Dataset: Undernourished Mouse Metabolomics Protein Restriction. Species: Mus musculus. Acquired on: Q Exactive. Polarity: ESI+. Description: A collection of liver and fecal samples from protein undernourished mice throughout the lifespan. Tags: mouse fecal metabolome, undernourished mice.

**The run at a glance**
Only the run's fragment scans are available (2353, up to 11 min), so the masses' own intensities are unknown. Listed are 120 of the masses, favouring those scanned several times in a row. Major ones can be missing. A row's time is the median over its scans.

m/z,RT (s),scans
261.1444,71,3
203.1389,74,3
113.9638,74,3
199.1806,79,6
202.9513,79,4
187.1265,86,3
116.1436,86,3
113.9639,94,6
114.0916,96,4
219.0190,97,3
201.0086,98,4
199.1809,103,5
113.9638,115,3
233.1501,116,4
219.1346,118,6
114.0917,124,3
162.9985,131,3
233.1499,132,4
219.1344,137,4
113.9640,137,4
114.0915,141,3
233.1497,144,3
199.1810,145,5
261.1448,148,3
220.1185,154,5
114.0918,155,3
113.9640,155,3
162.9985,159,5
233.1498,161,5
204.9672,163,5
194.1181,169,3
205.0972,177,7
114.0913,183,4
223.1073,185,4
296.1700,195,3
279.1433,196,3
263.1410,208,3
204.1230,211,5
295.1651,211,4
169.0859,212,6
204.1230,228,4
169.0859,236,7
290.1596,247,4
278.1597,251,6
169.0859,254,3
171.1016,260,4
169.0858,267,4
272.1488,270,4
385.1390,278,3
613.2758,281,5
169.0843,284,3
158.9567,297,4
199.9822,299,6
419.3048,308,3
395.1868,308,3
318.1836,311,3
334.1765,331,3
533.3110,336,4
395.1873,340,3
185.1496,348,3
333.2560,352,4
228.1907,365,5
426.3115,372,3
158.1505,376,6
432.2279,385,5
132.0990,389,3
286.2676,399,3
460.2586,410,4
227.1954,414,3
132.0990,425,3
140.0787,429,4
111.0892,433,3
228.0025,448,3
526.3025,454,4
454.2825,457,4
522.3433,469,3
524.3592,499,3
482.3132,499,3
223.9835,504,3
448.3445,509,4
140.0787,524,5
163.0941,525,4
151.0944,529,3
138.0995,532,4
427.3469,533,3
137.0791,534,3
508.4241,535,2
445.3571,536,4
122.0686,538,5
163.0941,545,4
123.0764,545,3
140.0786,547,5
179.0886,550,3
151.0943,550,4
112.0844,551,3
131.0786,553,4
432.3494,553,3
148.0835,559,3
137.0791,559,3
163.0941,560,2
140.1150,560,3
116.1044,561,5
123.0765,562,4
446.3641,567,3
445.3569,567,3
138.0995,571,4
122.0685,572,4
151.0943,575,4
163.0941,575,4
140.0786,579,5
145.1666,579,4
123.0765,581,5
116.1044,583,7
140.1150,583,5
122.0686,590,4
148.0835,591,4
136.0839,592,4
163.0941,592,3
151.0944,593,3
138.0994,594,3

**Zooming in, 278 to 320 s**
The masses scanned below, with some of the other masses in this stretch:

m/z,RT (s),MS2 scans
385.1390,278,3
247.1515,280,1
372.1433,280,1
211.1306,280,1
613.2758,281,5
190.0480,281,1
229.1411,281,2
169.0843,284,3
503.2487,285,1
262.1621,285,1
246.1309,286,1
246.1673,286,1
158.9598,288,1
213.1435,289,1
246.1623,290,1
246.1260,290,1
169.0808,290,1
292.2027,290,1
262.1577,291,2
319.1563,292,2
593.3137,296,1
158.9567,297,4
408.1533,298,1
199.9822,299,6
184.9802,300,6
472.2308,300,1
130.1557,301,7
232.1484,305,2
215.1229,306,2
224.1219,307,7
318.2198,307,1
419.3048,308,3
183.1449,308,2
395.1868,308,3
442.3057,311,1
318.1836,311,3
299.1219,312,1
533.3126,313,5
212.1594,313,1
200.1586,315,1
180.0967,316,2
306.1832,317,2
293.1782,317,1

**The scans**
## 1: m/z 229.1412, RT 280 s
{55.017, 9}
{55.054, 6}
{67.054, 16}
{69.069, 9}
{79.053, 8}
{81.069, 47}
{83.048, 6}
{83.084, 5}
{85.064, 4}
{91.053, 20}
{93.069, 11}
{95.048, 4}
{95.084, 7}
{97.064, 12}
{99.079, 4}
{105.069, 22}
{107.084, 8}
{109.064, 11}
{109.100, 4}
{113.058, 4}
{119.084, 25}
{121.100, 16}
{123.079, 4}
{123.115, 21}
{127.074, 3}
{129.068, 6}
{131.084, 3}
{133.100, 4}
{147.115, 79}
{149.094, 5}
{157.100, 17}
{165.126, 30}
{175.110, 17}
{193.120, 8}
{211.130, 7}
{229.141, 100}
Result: C12H20O4, seen as [M+H]+: FA 12:2;O2.
Peak assignments: 55.017: C3H3O+ (C9H18O3 lost); 55.054: C4H7+ (C8H14O4 lost); 67.054: C5H7+ (C7H14O4 lost); 69.069: C5H9+ (C7H12O4 lost); 79.053: C6H7+ (C6H14O4 lost); 81.069: C6H9+ (C6H12O4 lost); 83.048: C5H7O+ (C7H14O3 lost); 83.084: C6H11+ (C6H10O4 lost); 85.064: C5H9O+ (C7H12O3 lost); 91.053: C7H7+; 93.069: C7H9+ (C5H12O4 lost); 95.048: C6H7O+ (C6H14O3 lost); 95.084: C7H11+ (C5H10O4 lost); 97.064: C6H9O+ (C6H12O3 lost); 99.079: C6H11O+ (C6H10O3 lost); 105.069: C8H9+; 107.084: C8H11+ (C4H10O4 lost); 109.064: C7H9O+ (C5H12O3 lost); 109.100: C8H13+ (C4H8O4 lost); 113.058: C6H9O2+ (C6H12O2 lost); 119.084: C9H11+; 121.100: C9H13+ (C3H8O4 lost); 123.115: C9H15+ (C3H6O4 lost); 127.074: C7H11O2+ (C5H10O2 lost); 131.084: C10H11+; 133.100: C10H13+; 157.100: C12H13+; 165.126: C11H17O+ (CH2O2 + H2O lost)

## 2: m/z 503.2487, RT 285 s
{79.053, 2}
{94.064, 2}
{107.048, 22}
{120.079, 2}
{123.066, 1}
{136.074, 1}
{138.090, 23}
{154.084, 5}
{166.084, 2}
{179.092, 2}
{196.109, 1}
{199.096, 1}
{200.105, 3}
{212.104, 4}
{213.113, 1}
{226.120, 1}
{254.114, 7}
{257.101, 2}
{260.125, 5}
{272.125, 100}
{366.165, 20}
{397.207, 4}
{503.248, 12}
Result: Best ion formula, uncertain: C30H35N2O5+. Much of the strong signal is not assigned to this ion.

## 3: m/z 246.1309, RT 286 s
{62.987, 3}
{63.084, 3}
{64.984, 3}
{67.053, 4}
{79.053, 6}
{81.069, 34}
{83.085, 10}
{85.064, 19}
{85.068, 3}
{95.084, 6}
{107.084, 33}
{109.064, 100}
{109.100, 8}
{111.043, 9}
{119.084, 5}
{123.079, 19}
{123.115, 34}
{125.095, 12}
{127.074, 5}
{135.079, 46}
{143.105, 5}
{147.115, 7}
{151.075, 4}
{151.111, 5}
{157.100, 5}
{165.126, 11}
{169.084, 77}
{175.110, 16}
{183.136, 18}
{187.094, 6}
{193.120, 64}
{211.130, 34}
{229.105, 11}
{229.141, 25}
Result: Ion C11H20NO5+, likely [M+NH4]+ of C11H16O5; structure open. A better scan would help confirm this.
Peak assignments: 79.053: C6H7+ (C5H13NO5 lost); 81.069: C6H9+ (C5H11NO5 lost); 83.085: C6H11+ (C5H9NO5 lost); 85.064: C5H9O+ (C6H11NO4 lost); 95.084: C7H11+ (C4H9NO5 lost); 107.084: C8H11+ (C3H9NO5 lost); 109.064: C7H9O+ (C4H11NO4 lost); 109.100: C8H13+ (C3H7NO5 lost); 111.043: C6H7O2+ (C5H13NO3 lost); 119.084: C9H11+; 123.079: C8H11O+ (C3H9NO4 lost); 123.115: C9H15+ (C2H5NO5 lost); 125.095: C8H13O+ (C3H7NO4 lost); 127.074: C7H11O2+ (C4H9NO3 lost); 135.079: C9H11O+; 143.105: C8H15O2+ (C3H5NO3 lost); 151.111: C10H15O+ (CH5NO4 lost)

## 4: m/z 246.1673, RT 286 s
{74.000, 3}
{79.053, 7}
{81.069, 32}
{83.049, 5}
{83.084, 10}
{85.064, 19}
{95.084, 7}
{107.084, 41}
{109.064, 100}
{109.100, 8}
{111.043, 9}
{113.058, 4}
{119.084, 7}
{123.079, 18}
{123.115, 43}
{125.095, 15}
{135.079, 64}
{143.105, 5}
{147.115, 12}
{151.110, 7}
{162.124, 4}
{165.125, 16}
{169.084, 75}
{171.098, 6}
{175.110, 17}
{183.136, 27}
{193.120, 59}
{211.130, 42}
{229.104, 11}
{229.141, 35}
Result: Elutes with scan 1, and the two masses fit one molecule, C12H20O4, as [M+H]+ there and [M+NH4]+ here. So this ion is probably C12H24NO4+.
Peak assignments: 79.053: C6H7+; 81.069: C6H9+ (C6H15NO4 lost); 83.049: C5H7O+ (C7H17NO3 lost); 83.084: C6H11+ (C6H13NO4 lost); 85.064: C5H9O+ (C7H15NO3 lost); 95.084: C7H11+ (C5H13NO4 lost); 107.084: C8H11+; 109.064: C7H9O+; 109.100: C8H13+ (C4H11NO4 lost); 111.043: C6H7O2+; 113.058: C6H9O2+ (C6H15NO2 lost); 119.084: C9H11+; 123.079: C8H11O+; 123.115: C9H15+ (C3H9NO4 lost); 125.095: C8H13O+ (C4H11NO3 lost); 135.079: C9H11O+; 151.110: C10H15O+; 183.136: C11H19O2+ (CH5NO2 lost)

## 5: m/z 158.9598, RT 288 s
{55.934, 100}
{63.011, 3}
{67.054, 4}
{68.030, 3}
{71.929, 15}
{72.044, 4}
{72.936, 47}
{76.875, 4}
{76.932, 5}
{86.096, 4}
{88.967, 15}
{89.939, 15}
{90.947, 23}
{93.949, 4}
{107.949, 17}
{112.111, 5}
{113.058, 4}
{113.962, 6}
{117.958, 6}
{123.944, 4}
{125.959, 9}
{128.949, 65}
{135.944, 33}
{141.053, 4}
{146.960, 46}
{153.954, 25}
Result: Likely inorganic or metal-containing ion.

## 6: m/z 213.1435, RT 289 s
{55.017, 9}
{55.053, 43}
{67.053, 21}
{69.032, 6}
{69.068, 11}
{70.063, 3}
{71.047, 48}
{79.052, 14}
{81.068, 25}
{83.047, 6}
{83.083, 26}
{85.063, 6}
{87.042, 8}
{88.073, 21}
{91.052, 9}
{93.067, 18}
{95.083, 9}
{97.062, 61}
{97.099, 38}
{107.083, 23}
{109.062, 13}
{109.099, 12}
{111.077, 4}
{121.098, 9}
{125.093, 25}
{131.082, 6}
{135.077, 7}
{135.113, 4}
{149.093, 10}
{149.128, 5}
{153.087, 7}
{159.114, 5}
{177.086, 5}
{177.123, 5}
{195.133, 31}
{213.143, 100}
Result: Neutral losses: H2O to 195.133. No confident formula. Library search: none.

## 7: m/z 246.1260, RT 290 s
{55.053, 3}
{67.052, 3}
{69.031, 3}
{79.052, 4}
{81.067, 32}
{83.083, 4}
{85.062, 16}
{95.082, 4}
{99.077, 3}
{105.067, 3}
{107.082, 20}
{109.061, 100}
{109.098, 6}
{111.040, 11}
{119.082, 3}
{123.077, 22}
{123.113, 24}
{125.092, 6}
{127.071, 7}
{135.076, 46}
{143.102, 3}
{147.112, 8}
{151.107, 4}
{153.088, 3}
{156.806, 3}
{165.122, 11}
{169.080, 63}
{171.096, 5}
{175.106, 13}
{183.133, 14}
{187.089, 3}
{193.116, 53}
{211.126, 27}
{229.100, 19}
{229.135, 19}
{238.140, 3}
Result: Neutral losses: NH3 to 229.100. No confident formula. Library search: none.

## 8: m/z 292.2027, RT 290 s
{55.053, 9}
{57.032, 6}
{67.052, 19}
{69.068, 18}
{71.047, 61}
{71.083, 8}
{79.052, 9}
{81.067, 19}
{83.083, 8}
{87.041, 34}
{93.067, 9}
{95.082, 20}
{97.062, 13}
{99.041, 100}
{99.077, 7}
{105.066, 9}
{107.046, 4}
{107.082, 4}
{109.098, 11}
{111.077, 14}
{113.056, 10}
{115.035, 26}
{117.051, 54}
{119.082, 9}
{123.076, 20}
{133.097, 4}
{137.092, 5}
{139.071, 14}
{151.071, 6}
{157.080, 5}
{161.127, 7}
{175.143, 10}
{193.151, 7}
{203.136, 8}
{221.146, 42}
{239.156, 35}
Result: By mass alone: 57.032 C3H5O+, 55.053 C4H7+. No confident formula. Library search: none.

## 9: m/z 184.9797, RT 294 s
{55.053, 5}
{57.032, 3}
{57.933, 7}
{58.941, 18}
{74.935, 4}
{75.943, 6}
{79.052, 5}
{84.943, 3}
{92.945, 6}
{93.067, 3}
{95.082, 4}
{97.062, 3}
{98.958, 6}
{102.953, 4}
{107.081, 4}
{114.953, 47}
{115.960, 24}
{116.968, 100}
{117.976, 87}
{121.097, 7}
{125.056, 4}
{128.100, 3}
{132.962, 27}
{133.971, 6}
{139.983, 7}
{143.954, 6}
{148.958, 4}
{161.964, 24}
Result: Likely inorganic or metal-containing ion.

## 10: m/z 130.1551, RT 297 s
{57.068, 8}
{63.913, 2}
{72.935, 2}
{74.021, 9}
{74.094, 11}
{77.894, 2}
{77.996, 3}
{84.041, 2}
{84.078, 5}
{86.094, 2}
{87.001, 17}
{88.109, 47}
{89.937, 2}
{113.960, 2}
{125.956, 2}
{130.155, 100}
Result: Neutral losses: C3H6 to 88.109. No confident formula. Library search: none.

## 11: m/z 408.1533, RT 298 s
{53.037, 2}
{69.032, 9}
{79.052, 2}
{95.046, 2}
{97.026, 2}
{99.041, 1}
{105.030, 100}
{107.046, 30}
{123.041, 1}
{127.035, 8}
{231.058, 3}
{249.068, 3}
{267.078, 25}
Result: Ranked ion formulas (unconfirmed): C20H21F3N3O3+, score 0.22. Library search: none.

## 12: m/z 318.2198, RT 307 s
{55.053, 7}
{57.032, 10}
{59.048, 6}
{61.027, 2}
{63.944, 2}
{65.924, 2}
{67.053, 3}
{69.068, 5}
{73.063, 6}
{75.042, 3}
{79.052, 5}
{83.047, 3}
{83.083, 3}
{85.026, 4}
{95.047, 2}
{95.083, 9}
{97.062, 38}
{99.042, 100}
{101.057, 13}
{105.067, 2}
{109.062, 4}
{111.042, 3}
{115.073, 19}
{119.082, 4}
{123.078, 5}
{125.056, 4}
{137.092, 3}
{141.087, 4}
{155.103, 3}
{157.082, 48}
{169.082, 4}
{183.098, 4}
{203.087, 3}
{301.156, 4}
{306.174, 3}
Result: By mass alone: 69.068 C5H9+, 59.048 C3H7O+, 57.032 C3H5O+, 55.053 C4H7+. No confident formula. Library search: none.

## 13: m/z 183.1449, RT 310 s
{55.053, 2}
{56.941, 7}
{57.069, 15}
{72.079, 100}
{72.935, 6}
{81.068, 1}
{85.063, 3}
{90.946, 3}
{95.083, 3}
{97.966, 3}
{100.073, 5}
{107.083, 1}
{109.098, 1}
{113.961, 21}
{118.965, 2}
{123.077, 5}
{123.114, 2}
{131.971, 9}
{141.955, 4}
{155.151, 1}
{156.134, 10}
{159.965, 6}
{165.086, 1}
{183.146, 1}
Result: Neutral losses: HCN to 156.134. By mass alone: 57.069 C4H9+. No confident formula. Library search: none.

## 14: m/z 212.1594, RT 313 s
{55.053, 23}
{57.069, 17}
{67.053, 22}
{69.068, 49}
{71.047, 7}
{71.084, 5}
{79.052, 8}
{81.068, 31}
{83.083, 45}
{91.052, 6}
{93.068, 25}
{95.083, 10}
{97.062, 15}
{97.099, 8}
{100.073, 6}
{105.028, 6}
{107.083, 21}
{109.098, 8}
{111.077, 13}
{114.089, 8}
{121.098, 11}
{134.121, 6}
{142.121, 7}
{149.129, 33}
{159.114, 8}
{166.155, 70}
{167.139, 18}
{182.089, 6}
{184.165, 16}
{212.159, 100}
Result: Neutral losses: CO to 184.165, CH3NO to 167.139, CH2O2 to 166.155. By mass alone: 57.069 C4H9+. No confident formula. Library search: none.

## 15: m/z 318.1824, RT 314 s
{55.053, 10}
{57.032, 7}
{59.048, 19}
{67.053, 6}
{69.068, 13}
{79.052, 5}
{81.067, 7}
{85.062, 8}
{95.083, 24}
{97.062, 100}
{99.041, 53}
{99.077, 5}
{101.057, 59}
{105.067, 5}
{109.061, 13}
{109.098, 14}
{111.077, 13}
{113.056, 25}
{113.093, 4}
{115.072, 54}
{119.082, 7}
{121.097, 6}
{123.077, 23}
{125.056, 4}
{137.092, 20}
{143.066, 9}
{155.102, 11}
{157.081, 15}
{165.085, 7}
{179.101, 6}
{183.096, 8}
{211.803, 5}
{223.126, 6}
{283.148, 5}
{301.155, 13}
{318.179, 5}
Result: Best ion formula, uncertain: C17H24N3O3+. This ion alone may not settle the call.

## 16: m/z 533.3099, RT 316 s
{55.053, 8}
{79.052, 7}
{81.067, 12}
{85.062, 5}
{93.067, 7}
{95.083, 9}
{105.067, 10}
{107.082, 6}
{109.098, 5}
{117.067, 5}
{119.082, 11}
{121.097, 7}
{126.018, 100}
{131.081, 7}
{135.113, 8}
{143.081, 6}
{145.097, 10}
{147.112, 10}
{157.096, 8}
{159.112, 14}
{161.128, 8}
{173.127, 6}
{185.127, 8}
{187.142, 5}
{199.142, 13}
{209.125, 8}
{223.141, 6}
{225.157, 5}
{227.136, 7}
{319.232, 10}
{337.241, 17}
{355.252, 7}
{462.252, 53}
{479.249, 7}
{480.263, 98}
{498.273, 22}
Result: Ion C26H49N2O5S2+; neutral C26H45NO5S2, RDBE 5; structure open.
Peak assignments: 55.053: C4H7+; 93.067: C2H9N2O2+; 105.067: C3H9N2O2+; 107.082: C3H11N2O2+; 117.067: C4H9N2O2+; 119.082: C4H11N2O2+; 121.097: C4H13N2O2+; 126.018: C5H4NO3+; 131.081: C5H11N2O2+; 135.113: C5H15N2O2+; 143.081: C6H11N2O2+; 145.097: C6H13N2O2+; 147.112: C6H15N2O2+; 157.096: C7H13N2O2+; 159.112: C7H15N2O2+; 161.128: C7H17N2O2+; 173.127: C8H17N2O2+; 185.127: C9H17N2O2+; 187.142: C9H19N2O2+; 319.232: C17H35O3S+; 337.241: C17H37O4S+ (C9H12N2OS lost); 355.252: C21H39S2+ (C5H10N2O5 lost); 462.252: C26H40NO2S2+; 480.263: C26H42NO3S2+ (2 H2O + NH3 lost); 498.273: C26H44NO4S2+ (H2O + NH3 lost)

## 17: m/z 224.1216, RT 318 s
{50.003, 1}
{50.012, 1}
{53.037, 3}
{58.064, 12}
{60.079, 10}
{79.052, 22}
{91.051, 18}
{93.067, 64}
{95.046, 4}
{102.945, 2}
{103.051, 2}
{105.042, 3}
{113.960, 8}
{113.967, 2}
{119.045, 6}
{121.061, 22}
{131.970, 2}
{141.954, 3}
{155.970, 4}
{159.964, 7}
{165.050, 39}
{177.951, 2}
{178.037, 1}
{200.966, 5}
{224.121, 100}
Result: By mass alone: 60.079 C3H10N+, 58.064 C3H8N+. No confident formula. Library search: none.

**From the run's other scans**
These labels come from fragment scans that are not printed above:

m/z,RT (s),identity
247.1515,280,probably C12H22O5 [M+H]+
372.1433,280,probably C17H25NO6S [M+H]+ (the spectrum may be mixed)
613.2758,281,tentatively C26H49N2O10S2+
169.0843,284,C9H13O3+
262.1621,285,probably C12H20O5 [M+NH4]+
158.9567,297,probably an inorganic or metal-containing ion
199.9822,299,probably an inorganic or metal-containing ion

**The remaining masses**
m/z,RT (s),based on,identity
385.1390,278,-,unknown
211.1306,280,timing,probably [M+H-H2O]+ of the molecule that gives 229.1411 (putatively FA 12:2;O2)
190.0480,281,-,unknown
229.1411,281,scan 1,"putatively FA 12:2;O2, C12H20O4 [M+H]+"
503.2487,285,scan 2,tentatively C30H35N2O5+ (the spectrum may be mixed)
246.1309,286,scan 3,probably C11H16O5 [M+NH4]+
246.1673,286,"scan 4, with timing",probably [M+NH4]+ of the molecule that gives 229.1411 (putatively FA 12:2;O2)
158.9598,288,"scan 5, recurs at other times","probably an inorganic or metal-containing ion (perhaps background, or a peak's tail)"
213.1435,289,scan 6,unknown
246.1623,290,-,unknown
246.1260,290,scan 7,unknown
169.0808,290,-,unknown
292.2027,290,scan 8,unknown
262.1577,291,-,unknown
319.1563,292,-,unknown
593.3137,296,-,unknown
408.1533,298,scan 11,unknown
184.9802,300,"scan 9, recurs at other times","probably an inorganic or metal-containing ion (perhaps background, or a peak's tail)"
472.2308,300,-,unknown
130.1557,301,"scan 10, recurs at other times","unknown (perhaps background, or a peak's tail)"
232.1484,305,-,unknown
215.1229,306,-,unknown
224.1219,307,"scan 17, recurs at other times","unknown (perhaps background, or a peak's tail)"
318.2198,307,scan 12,unknown
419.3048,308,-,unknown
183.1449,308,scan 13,unknown
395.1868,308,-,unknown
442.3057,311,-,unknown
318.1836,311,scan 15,tentatively C17H24N3O3+
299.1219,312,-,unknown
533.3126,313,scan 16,C26H49N2O5S2+
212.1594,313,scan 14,unknown
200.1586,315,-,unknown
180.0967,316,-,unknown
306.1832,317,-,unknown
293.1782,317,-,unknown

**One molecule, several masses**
- At 281 s, 3 masses probably come from one molecule, putatively FA 12:2;O2 (C12H20O4): 229.1411 [M+H]+, 246.1673 [M+NH4]+ and 211.1306 [M+H-H2O]+.